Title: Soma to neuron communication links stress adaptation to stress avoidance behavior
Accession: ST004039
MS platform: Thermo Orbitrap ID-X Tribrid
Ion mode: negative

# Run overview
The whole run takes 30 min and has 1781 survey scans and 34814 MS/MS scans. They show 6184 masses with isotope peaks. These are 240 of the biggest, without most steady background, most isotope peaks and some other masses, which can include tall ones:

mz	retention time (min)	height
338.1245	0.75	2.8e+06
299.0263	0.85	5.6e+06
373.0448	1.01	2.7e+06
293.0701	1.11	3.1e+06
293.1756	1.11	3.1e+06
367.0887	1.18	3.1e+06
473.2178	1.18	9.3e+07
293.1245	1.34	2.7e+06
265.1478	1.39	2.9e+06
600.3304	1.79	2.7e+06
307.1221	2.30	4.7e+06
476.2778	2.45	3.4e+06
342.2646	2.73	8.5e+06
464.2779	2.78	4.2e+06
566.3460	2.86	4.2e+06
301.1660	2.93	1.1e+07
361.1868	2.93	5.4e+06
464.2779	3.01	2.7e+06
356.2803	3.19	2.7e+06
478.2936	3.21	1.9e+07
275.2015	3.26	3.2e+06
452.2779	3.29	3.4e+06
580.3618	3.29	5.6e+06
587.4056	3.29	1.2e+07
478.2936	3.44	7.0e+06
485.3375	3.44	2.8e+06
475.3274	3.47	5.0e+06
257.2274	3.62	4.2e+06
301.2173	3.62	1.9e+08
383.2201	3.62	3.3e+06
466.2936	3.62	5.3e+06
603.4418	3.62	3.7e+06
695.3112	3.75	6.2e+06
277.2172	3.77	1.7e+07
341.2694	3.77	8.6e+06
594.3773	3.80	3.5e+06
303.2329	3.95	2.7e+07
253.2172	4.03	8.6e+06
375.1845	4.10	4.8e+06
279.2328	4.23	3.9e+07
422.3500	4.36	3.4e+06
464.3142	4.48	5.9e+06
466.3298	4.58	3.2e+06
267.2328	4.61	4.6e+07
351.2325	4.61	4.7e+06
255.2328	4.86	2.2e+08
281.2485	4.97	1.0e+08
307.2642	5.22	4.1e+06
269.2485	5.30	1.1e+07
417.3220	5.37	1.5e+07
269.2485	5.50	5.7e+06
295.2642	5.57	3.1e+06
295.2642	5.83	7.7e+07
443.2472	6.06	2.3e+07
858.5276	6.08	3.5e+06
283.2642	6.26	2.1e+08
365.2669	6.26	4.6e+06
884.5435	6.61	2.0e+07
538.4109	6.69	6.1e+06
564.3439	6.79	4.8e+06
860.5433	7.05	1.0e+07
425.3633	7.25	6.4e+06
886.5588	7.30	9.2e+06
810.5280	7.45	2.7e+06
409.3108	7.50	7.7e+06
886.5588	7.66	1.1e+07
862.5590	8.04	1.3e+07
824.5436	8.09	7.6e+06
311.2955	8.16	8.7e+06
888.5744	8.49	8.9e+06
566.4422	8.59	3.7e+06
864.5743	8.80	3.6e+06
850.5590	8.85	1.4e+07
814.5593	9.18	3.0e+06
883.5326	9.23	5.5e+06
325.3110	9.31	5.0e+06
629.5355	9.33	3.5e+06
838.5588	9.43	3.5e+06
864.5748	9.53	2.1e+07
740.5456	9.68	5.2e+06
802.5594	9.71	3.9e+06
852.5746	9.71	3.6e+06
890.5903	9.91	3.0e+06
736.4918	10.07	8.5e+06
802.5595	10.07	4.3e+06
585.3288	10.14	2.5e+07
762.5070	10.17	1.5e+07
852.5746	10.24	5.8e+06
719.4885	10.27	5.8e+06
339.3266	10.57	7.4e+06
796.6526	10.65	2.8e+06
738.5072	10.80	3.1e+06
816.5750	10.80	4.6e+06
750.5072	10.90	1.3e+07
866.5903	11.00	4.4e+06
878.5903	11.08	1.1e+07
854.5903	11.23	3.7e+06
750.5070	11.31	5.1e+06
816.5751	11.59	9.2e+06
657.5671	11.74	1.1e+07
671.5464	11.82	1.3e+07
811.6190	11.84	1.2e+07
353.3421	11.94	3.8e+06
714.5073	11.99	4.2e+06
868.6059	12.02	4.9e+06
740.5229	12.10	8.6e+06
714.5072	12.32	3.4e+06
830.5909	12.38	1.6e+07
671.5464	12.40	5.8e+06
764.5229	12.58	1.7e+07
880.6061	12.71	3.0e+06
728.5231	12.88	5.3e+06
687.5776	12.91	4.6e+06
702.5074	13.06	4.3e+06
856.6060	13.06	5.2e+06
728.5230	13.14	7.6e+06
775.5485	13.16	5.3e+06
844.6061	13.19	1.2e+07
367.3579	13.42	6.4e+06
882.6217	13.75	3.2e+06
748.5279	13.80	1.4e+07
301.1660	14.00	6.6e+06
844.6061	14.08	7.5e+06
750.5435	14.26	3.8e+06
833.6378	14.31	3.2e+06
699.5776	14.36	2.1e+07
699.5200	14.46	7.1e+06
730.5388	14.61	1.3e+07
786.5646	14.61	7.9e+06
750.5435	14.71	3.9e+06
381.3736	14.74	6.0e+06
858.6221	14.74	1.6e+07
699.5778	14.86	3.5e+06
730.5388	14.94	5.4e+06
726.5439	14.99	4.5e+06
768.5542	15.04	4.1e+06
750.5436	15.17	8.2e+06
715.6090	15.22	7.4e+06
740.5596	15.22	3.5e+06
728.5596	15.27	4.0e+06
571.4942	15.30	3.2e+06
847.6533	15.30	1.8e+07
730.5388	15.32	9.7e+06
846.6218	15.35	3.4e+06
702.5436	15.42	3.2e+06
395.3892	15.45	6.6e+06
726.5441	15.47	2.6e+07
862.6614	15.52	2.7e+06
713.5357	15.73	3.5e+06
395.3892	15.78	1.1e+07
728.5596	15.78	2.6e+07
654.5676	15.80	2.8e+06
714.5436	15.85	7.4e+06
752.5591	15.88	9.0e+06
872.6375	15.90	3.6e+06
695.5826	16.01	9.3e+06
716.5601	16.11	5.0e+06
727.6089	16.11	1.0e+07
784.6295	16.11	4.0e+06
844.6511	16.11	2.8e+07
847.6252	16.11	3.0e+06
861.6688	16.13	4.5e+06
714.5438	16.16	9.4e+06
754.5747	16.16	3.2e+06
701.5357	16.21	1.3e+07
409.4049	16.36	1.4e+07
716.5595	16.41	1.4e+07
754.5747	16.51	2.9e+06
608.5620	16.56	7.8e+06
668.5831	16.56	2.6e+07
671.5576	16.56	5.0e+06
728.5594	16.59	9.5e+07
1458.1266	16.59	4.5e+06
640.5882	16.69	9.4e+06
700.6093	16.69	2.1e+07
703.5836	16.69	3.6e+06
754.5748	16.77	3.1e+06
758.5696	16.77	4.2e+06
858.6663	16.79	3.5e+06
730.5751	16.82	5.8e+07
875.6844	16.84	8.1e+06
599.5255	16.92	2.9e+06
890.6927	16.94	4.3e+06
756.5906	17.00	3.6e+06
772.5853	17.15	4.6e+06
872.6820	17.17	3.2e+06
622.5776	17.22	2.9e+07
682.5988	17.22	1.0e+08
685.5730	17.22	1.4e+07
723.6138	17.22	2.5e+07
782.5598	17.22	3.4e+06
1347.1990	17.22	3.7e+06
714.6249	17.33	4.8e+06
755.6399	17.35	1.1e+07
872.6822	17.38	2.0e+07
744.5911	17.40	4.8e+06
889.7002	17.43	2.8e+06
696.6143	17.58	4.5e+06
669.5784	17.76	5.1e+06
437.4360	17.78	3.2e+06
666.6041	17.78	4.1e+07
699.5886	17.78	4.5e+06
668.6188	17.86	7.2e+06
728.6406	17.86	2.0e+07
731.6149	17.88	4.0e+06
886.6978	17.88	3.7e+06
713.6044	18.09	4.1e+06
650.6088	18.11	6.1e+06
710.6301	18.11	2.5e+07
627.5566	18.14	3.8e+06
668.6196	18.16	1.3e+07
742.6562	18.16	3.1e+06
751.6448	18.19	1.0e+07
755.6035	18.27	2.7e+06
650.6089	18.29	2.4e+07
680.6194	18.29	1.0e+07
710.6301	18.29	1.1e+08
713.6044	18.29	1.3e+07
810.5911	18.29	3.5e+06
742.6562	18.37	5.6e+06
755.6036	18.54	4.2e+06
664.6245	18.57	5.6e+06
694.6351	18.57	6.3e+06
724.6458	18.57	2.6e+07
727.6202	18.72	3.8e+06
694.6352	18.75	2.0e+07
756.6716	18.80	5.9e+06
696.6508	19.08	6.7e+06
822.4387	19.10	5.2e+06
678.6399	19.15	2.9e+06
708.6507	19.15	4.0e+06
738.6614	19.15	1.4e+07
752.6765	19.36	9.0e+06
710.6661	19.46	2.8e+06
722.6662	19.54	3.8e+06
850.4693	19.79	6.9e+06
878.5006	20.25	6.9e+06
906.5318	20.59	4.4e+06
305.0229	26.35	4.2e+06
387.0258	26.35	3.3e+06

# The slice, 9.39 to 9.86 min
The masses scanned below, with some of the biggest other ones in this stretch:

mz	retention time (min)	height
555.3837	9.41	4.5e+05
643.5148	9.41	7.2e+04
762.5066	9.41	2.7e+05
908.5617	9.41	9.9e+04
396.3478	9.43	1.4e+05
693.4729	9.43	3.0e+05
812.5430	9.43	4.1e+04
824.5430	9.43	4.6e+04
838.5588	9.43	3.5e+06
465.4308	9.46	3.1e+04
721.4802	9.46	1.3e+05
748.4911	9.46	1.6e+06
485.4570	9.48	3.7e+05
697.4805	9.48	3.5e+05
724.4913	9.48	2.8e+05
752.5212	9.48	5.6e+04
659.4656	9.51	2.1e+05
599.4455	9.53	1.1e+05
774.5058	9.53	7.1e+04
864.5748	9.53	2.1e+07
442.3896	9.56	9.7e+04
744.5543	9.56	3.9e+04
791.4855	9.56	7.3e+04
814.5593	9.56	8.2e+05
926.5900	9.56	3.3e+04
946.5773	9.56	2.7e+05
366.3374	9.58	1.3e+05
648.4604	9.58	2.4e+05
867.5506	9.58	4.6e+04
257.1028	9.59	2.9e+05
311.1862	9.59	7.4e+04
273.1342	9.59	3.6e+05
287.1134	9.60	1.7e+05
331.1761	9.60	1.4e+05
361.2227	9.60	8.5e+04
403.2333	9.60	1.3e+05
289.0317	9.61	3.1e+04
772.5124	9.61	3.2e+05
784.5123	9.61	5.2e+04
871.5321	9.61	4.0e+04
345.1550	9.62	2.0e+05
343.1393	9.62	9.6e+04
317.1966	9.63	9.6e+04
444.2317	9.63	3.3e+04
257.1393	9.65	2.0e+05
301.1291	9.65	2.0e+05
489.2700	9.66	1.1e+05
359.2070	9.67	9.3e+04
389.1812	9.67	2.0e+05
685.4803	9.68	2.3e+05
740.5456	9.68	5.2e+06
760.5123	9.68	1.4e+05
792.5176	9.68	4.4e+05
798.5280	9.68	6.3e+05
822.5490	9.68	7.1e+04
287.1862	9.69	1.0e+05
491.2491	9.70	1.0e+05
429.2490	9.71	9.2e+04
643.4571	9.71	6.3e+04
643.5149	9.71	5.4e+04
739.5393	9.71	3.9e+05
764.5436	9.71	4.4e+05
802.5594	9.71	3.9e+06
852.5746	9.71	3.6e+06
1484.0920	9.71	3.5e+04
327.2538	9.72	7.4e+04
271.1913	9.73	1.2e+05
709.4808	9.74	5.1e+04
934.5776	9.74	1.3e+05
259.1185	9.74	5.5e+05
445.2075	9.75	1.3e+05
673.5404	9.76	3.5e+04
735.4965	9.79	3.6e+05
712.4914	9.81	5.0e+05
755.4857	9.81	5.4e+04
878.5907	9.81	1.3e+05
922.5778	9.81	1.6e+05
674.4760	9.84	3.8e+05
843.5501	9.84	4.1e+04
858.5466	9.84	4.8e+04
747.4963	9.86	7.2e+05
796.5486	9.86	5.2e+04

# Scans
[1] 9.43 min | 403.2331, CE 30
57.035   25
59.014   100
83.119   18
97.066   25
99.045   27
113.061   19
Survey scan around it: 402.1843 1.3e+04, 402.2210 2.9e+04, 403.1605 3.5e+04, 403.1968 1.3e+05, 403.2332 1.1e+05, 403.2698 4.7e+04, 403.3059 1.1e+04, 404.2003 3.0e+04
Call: Composition C20H35O8-; not identified further.
Peaks:
- m/z 57.035 C3H5O-
- m/z 59.014 C2H3O2-
- m/z 97.066 C6H9O-
- m/z 99.045 C5H7O2-
- m/z 113.061 C6H9O2-

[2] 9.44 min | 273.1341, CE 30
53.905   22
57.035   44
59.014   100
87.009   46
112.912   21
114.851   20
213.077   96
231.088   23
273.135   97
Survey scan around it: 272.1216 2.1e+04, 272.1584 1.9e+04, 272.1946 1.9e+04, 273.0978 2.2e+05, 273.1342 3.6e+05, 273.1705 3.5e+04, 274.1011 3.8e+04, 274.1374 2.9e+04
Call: Composition C13H21O6-; not identified further.
Peaks:
- m/z 57.035 C3H5O-
- m/z 59.014 C2H3O2-
- m/z 87.009 C3H3O3-
- m/z 213.077 C10H13O5-
- m/z 231.088 C10H15O6-
- m/z 273.135 precursor

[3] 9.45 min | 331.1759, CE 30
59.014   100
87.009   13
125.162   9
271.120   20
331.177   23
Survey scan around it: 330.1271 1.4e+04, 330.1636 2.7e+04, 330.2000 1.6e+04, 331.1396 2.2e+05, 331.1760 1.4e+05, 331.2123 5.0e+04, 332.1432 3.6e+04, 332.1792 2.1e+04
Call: Composition C16H27O7-; not identified further.
Peaks:
- m/z 59.014 C2H3O2-
- m/z 87.009 C3H3O3-
- m/z 331.177 precursor

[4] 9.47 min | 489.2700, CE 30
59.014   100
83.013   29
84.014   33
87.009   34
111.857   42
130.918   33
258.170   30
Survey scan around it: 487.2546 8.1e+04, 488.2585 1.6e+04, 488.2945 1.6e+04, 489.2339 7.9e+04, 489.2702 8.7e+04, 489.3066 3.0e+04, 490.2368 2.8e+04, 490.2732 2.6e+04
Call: Best ion formula, uncertain: C24H41O10-. A better scan would help confirm this. The spectrum may be mixed.
Peaks:
- m/z 59.014 C2H3O2-
- m/z 83.013 C4H3O2-
- m/z 87.009 C3H3O3-

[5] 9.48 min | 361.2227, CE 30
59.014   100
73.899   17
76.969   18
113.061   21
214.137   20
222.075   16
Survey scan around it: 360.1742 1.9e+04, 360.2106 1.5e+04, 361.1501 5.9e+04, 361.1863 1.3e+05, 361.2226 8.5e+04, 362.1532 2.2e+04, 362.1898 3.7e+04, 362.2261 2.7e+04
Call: Best ion formula, uncertain: C18H33O7-. The spectrum may be mixed.
Peaks:
- m/z 59.014 C2H3O2-
- m/z 113.061 C6H9O2-
- m/z 214.137 C15H18O-•

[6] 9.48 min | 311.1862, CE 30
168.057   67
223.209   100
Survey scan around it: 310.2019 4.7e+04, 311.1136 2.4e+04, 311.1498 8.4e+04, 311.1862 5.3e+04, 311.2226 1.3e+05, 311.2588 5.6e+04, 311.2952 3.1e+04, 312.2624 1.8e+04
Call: Composition C17H27O5-; not identified further. A better scan would help confirm this. The spectrum may be mixed.

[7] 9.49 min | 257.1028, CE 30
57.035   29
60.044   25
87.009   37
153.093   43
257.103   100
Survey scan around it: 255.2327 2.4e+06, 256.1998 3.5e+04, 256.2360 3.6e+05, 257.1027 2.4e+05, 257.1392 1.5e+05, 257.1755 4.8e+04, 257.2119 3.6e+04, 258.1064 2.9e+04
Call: Composition C12H17O6-; not identified further. A better scan would help confirm this. The spectrum may be mixed.
Peaks:
- m/z 57.035 C3H5O-
- m/z 87.009 C3H3O3-
- m/z 153.093 C9H13O2-
- m/z 257.103 precursor

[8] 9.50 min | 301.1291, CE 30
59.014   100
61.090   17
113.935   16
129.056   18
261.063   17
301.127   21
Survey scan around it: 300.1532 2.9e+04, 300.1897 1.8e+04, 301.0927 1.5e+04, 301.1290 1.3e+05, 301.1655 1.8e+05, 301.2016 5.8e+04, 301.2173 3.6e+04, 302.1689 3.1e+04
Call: Best ion formula, uncertain: C14H21O7-. The spectrum may be mixed.
Peaks:
- m/z 59.014 C2H3O2-
- m/z 129.056 C6H9O3-
- m/z 301.127 precursor

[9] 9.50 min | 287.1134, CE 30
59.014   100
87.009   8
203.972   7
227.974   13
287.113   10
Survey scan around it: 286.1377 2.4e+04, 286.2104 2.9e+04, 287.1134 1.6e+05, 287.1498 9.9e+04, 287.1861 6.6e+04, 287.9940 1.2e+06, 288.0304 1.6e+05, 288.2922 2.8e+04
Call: Best ion formula, uncertain: C13H19O7-. The spectrum may be mixed.
Peaks:
- m/z 59.014 C2H3O2-
- m/z 87.009 C3H3O3-
- m/z 287.113 precursor

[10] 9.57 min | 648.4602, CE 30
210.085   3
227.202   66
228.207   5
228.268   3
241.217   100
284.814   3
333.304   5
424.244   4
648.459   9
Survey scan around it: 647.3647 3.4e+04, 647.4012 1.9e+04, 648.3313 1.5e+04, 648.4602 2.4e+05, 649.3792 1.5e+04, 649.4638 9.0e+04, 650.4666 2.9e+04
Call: Ion C34H67NO8P-, likely [M-H]- of C34H68NO8P; structure open. Likely class: Glycerophospholipids.
Peaks:
- m/z 227.202 C14H27O2-
- m/z 241.217 C15H29O2-
- m/z 648.459 precursor

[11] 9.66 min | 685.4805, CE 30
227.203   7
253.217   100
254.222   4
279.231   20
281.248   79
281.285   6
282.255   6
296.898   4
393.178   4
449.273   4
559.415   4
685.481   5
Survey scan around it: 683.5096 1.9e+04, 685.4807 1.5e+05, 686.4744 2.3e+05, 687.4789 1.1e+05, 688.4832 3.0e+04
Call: Ion C38H70O8P-, likely [M-H]- of C38H71O8P; structure open. Likely class: Glycerophospholipids.
Structure candidates for C38H71O8P [M-H]-, most likely first:
- 19% CCCCCCC=CCCCCCCCC(=O)OCC(COP(=O)(O)OC)OC(=O)CCCCCCCC=CCCCCCCCC
- 6% CCCCCCC=CCCCCCCCC(=O)OC(COC(=O)CCCCCCCC=CCCCCCCCC)COP(=O)(O)OC (in silico)
- 75% something else
Peaks:
- m/z 253.217 C16H29O2-
- m/z 281.248 C18H33O2-
- m/z 281.285 C19H37O-
- m/z 685.481 precursor

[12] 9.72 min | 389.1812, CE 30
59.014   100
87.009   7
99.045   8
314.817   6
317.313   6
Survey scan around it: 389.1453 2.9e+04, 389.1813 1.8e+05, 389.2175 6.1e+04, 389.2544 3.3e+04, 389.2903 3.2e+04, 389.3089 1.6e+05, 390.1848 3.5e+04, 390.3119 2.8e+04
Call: Composition C18H29O9-; not identified further.
Peaks:
- m/z 59.014 C2H3O2-
- m/z 87.009 C3H3O3-
- m/z 99.045 C5H7O2-

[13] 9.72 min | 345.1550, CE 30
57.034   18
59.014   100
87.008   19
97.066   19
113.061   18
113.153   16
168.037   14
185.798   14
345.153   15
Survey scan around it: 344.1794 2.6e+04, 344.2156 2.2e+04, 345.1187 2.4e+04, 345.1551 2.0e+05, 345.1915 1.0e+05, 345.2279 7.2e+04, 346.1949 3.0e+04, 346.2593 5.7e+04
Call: Composition C16H25O8-; not identified further.
Peaks:
- m/z 57.034 C3H5O-
- m/z 59.014 C2H3O2-
- m/z 87.008 C3H3O3-
- m/z 97.066 C6H9O-
- m/z 113.061 C6H9O2-
- m/z 345.153 precursor

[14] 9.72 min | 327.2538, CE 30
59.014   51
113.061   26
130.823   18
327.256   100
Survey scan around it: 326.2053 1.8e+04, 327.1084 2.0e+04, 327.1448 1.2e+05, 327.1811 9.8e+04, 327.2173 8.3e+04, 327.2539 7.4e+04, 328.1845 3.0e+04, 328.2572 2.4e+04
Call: Composition C19H35O4-; not identified further.
Peaks:
- m/z 59.014 C2H3O2-
- m/z 113.061 C6H9O2-
- m/z 327.256 precursor

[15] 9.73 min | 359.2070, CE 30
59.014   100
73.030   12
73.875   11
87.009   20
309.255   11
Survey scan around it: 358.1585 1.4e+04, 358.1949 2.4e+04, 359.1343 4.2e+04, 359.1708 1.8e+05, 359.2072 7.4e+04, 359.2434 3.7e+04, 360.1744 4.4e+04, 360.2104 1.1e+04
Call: Composition C18H31O7-; not identified further.
Peaks:
- m/z 59.014 C2H3O2-
- m/z 73.030 C3H5O2-
- m/z 87.009 C3H3O3-

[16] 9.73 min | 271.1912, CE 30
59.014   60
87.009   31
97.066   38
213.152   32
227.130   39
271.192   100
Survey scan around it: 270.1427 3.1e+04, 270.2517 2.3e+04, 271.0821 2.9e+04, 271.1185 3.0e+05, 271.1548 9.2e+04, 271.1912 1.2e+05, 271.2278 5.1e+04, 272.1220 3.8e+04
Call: Composition C15H27O4-; not identified further.
Peaks:
- m/z 59.014 C2H3O2-
- m/z 87.009 C3H3O3-
- m/z 97.066 C6H9O-
- m/z 271.192 precursor

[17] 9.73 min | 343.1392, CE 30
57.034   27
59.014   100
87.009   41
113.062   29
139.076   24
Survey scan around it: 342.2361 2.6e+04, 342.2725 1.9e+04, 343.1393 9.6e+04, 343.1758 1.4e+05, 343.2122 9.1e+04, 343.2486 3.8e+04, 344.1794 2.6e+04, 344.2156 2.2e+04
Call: Composition C16H23O8-; not identified further.
Peaks:
- m/z 57.034 C3H5O-
- m/z 59.014 C2H3O2-
- m/z 87.009 C3H3O3-
- m/z 113.062 C6H9O2-
- m/z 139.076 C8H11O2-

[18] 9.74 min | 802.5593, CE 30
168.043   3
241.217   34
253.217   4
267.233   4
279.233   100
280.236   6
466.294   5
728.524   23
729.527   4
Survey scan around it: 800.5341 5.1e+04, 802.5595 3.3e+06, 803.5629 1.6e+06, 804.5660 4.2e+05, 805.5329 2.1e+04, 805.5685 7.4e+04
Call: Lipid: PC 15:0_18:2 (C41H78NO8P, [M+CH3COO]-).
Peaks:
- m/z 241.217 C15H29O2-
- m/z 279.233 C18H31O2-
- m/z 466.294 C22H45NO7P-
- m/z 728.524 C40H75NO8P-

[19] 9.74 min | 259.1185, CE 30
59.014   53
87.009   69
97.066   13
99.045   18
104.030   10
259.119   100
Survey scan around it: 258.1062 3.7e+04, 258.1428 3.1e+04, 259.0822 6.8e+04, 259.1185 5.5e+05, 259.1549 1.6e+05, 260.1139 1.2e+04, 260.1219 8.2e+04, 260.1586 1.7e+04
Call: Ion C12H19O6-, likely [M-H]- of C12H20O6; structure open.
Structure candidates for C12H20O6 [M-H]-, most likely first:
- 9% 8-[(2S,4S)-2,4-dihydroxy-3-oxooxolan-2-yl]octanoic acid, O=C(O)CCCCCCCC1(O)OCC(O)C1=O
- 4% 2,4-dihydroxy-2,4-dimethyl-3,5-dioxodecanoic acid, CCCCCC(=O)C(C)(O)C(=O)C(C)(O)C(=O)O
- 3% OC1OC2COC3(CCCCC3)OC2C(O)C1O
- 84% something else
Peaks:
- m/z 59.014 C2H3O2-
- m/z 87.009 C3H3O3-
- m/z 97.066 C6H9O-
- m/z 99.045 C5H7O2-
- m/z 259.119 precursor

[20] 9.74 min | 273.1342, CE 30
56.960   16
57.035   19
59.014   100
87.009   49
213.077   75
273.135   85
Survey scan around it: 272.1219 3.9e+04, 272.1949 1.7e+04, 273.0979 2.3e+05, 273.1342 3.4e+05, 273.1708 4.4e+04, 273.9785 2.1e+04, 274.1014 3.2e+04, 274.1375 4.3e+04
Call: Composition C13H21O6-; not identified further.
Peaks:
- m/z 57.035 C3H5O-
- m/z 59.014 C2H3O2-
- m/z 87.009 C3H3O3-
- m/z 213.077 C10H13O5-
- m/z 273.135 precursor

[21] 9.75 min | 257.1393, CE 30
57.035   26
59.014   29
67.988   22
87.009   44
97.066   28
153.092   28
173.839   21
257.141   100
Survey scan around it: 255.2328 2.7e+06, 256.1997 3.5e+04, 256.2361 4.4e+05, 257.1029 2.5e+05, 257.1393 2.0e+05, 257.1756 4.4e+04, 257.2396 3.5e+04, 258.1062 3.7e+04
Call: Composition C13H21O5-; not identified further.
Peaks:
- m/z 57.035 C3H5O-
- m/z 59.014 C2H3O2-
- m/z 87.009 C3H3O3-
- m/z 97.066 C6H9O-
- m/z 153.092 C9H13O2-
- m/z 257.141 precursor

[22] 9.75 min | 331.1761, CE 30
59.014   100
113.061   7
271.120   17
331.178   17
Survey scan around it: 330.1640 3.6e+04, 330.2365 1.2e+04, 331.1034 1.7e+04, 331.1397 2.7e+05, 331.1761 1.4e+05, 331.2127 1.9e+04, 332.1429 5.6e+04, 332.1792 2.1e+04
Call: Composition C16H27O7-; not identified further.
Peaks:
- m/z 59.014 C2H3O2-
- m/z 113.061 C6H9O2-
- m/z 331.178 precursor

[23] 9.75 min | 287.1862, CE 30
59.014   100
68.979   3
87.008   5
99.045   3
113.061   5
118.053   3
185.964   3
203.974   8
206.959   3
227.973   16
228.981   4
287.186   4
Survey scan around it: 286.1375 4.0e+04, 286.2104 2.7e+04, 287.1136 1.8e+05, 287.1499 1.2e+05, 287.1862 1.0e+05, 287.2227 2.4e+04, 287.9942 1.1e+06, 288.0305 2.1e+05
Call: Composition C15H27O5-; not identified further. This ion alone may not settle the call.
Peaks:
- m/z 59.014 C2H3O2-
- m/z 87.008 C3H3O3-
- m/z 113.061 C6H9O2-
- m/z 287.186 precursor

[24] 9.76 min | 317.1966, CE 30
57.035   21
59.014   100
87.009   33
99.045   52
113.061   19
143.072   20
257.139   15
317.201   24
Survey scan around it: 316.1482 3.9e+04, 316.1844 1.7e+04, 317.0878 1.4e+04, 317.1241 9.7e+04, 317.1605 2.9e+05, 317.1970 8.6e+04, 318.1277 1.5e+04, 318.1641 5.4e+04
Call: Composition C16H29O6-; not identified further.
Peaks:
- m/z 57.035 C3H5O-
- m/z 59.014 C2H3O2-
- m/z 87.009 C3H3O3-
- m/z 99.045 C5H7O2-
- m/z 113.061 C6H9O2-
- m/z 143.072 C7H11O3-
- m/z 257.139 C13H21O5-
- m/z 317.201 precursor

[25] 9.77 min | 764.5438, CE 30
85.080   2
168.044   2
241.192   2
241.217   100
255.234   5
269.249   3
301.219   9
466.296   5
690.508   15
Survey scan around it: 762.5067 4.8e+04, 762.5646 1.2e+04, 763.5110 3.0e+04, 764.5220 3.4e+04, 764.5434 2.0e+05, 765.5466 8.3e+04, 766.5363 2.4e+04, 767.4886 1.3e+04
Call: PC 15:0_15:0, C38H76NO8P, [M+CH3COO]-; phosphatidylcholine by its class-specific fragments.
Peaks:
- m/z 241.217 C15H29O2-
- m/z 255.234 C16H31O2-
- m/z 690.508 C37H73NO8P-

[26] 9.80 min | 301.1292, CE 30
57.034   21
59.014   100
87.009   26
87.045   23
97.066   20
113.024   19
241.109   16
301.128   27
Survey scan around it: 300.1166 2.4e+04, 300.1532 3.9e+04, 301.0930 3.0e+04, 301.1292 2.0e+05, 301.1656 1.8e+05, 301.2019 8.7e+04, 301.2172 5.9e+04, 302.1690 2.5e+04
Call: Best ion formula, uncertain: C14H21O7-. The spectrum may be mixed.
Peaks:
- m/z 57.034 C3H5O-
- m/z 59.014 C2H3O2-
- m/z 87.009 C3H3O3-
- m/z 87.045 C4H7O2-
- m/z 97.066 C6H9O-
- m/z 113.024 C5H5O3-
- m/z 241.109 C12H17O5-
- m/z 301.128 precursor

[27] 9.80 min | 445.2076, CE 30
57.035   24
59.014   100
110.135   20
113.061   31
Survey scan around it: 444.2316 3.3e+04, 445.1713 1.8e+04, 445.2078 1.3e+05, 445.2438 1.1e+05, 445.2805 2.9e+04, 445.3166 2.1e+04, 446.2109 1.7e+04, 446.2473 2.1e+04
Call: Best ion formula, uncertain: C21H33O10-. A better scan would help confirm this. The spectrum may be mixed.
Peaks:
- m/z 57.035 C3H5O-
- m/z 59.014 C2H3O2-
- m/z 113.061 C6H9O2-

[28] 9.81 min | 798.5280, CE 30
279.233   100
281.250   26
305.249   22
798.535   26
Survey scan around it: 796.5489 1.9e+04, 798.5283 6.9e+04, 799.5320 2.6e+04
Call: Best ion formula, uncertain: C43H77NO10P-.
Peaks:
- m/z 279.233 C18H31O2-
- m/z 305.249 C20H33O2-
- m/z 798.535 precursor

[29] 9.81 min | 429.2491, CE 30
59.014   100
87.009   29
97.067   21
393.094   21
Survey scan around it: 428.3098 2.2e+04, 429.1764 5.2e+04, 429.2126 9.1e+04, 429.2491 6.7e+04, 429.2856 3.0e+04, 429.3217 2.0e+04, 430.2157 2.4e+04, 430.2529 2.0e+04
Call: Best ion formula, uncertain: C22H37O8-. A better scan would help confirm this. The spectrum may be mixed.
Peaks:
- m/z 59.014 C2H3O2-
- m/z 87.009 C3H3O3-
- m/z 97.067 C6H9O-

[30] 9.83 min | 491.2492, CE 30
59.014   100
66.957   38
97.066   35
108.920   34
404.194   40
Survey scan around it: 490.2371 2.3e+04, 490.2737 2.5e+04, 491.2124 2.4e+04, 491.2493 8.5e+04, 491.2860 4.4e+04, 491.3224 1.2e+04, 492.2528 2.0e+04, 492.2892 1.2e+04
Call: Best ion formula, uncertain: C23H39O11-. The spectrum may be mixed.
Peaks:
- m/z 59.014 C2H3O2-
- m/z 97.066 C6H9O-

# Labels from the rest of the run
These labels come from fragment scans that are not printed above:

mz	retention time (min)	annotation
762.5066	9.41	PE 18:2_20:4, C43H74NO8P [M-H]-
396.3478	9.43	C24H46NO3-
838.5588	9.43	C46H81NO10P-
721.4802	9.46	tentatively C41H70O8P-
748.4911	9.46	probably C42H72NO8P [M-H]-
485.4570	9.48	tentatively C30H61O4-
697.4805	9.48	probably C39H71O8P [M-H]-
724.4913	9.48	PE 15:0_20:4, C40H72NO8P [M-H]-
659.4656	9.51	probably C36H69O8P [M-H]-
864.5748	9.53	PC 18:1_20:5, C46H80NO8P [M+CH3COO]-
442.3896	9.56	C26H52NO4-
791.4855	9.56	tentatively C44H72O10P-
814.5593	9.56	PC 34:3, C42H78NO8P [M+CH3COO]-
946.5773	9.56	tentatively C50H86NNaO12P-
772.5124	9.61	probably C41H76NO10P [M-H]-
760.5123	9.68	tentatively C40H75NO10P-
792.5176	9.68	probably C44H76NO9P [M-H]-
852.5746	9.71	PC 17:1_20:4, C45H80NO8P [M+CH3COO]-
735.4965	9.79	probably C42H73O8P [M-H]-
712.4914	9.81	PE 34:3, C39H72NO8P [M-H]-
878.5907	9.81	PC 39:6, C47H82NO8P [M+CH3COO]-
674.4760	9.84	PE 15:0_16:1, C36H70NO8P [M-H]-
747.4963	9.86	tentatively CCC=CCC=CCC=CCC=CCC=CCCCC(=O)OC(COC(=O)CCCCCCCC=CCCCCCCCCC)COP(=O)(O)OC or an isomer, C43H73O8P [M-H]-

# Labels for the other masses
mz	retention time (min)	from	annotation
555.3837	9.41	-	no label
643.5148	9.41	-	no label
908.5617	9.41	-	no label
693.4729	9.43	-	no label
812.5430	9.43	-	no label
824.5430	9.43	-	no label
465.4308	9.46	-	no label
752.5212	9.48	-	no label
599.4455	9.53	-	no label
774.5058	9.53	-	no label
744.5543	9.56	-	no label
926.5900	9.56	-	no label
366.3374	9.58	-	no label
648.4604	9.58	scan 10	probably C34H68NO8P [M-H]-
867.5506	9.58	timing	probably [M+NO3]- of the molecule that gives 864.5748 (PC 18:1_20:5)
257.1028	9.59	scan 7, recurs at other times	probably C12H17O6- (the spectrum may be mixed) (perhaps background, or a peak's tail)
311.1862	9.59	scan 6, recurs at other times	probably C17H27O5- (the spectrum may be mixed) (perhaps background, or a peak's tail)
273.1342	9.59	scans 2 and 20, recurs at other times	C13H21O6- (perhaps background, or a peak's tail)
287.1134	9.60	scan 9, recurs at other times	tentatively C13H19O7- (the spectrum may be mixed) (perhaps background, or a peak's tail)
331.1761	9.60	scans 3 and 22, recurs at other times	C16H27O7- (perhaps background, or a peak's tail)
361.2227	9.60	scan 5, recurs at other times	tentatively C18H33O7- (the spectrum may be mixed) (perhaps background, or a peak's tail)
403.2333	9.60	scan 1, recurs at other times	C20H35O8- (perhaps background, or a peak's tail)
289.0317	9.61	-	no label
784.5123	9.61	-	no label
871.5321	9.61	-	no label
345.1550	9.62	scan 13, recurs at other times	C16H25O8- (perhaps background, or a peak's tail)
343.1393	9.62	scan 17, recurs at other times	C16H23O8- (perhaps background, or a peak's tail)
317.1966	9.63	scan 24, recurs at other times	C16H29O6- (perhaps background, or a peak's tail)
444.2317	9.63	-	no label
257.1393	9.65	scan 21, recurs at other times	C13H21O5- (perhaps background, or a peak's tail)
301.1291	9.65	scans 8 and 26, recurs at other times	tentatively C14H21O7- (the spectrum may be mixed) (perhaps background, or a peak's tail)
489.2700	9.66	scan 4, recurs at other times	tentatively C24H41O10- (the spectrum may be mixed) (perhaps background, or a peak's tail)
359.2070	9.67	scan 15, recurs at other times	C18H31O7- (perhaps background, or a peak's tail)
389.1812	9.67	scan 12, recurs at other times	C18H29O9- (perhaps background, or a peak's tail)
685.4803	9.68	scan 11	probably C38H71O8P [M-H]-
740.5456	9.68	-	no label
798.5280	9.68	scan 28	tentatively C43H77NO10P-
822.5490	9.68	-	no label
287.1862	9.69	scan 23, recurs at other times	probably C15H27O5- (perhaps background, or a peak's tail)
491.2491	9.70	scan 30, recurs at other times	tentatively C23H39O11- (the spectrum may be mixed) (perhaps background, or a peak's tail)
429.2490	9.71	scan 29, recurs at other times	tentatively C22H37O8- (the spectrum may be mixed) (perhaps background, or a peak's tail)
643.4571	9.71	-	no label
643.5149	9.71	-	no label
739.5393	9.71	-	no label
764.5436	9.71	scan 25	PC 15:0_15:0, C38H76NO8P [M+CH3COO]-
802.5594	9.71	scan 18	PC 15:0_18:2, C41H78NO8P [M+CH3COO]-
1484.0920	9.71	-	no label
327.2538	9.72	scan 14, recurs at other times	C19H35O4- (perhaps background, or a peak's tail)
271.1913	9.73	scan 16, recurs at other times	C15H27O4- (perhaps background, or a peak's tail)
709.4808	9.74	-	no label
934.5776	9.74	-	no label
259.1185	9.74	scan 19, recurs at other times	probably C12H20O6 [M-H]- (perhaps background, or a peak's tail)
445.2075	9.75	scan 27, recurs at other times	tentatively C21H33O10- (the spectrum may be mixed) (perhaps background, or a peak's tail)
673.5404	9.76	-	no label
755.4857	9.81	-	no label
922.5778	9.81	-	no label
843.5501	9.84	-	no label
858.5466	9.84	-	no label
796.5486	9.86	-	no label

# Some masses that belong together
- At 9.53 min, 2 masses probably come from one molecule, PC 18:1_20:5 (C46H80NO8P): 864.5748 [M+CH3COO]- and 867.5506 [M+NO3]-.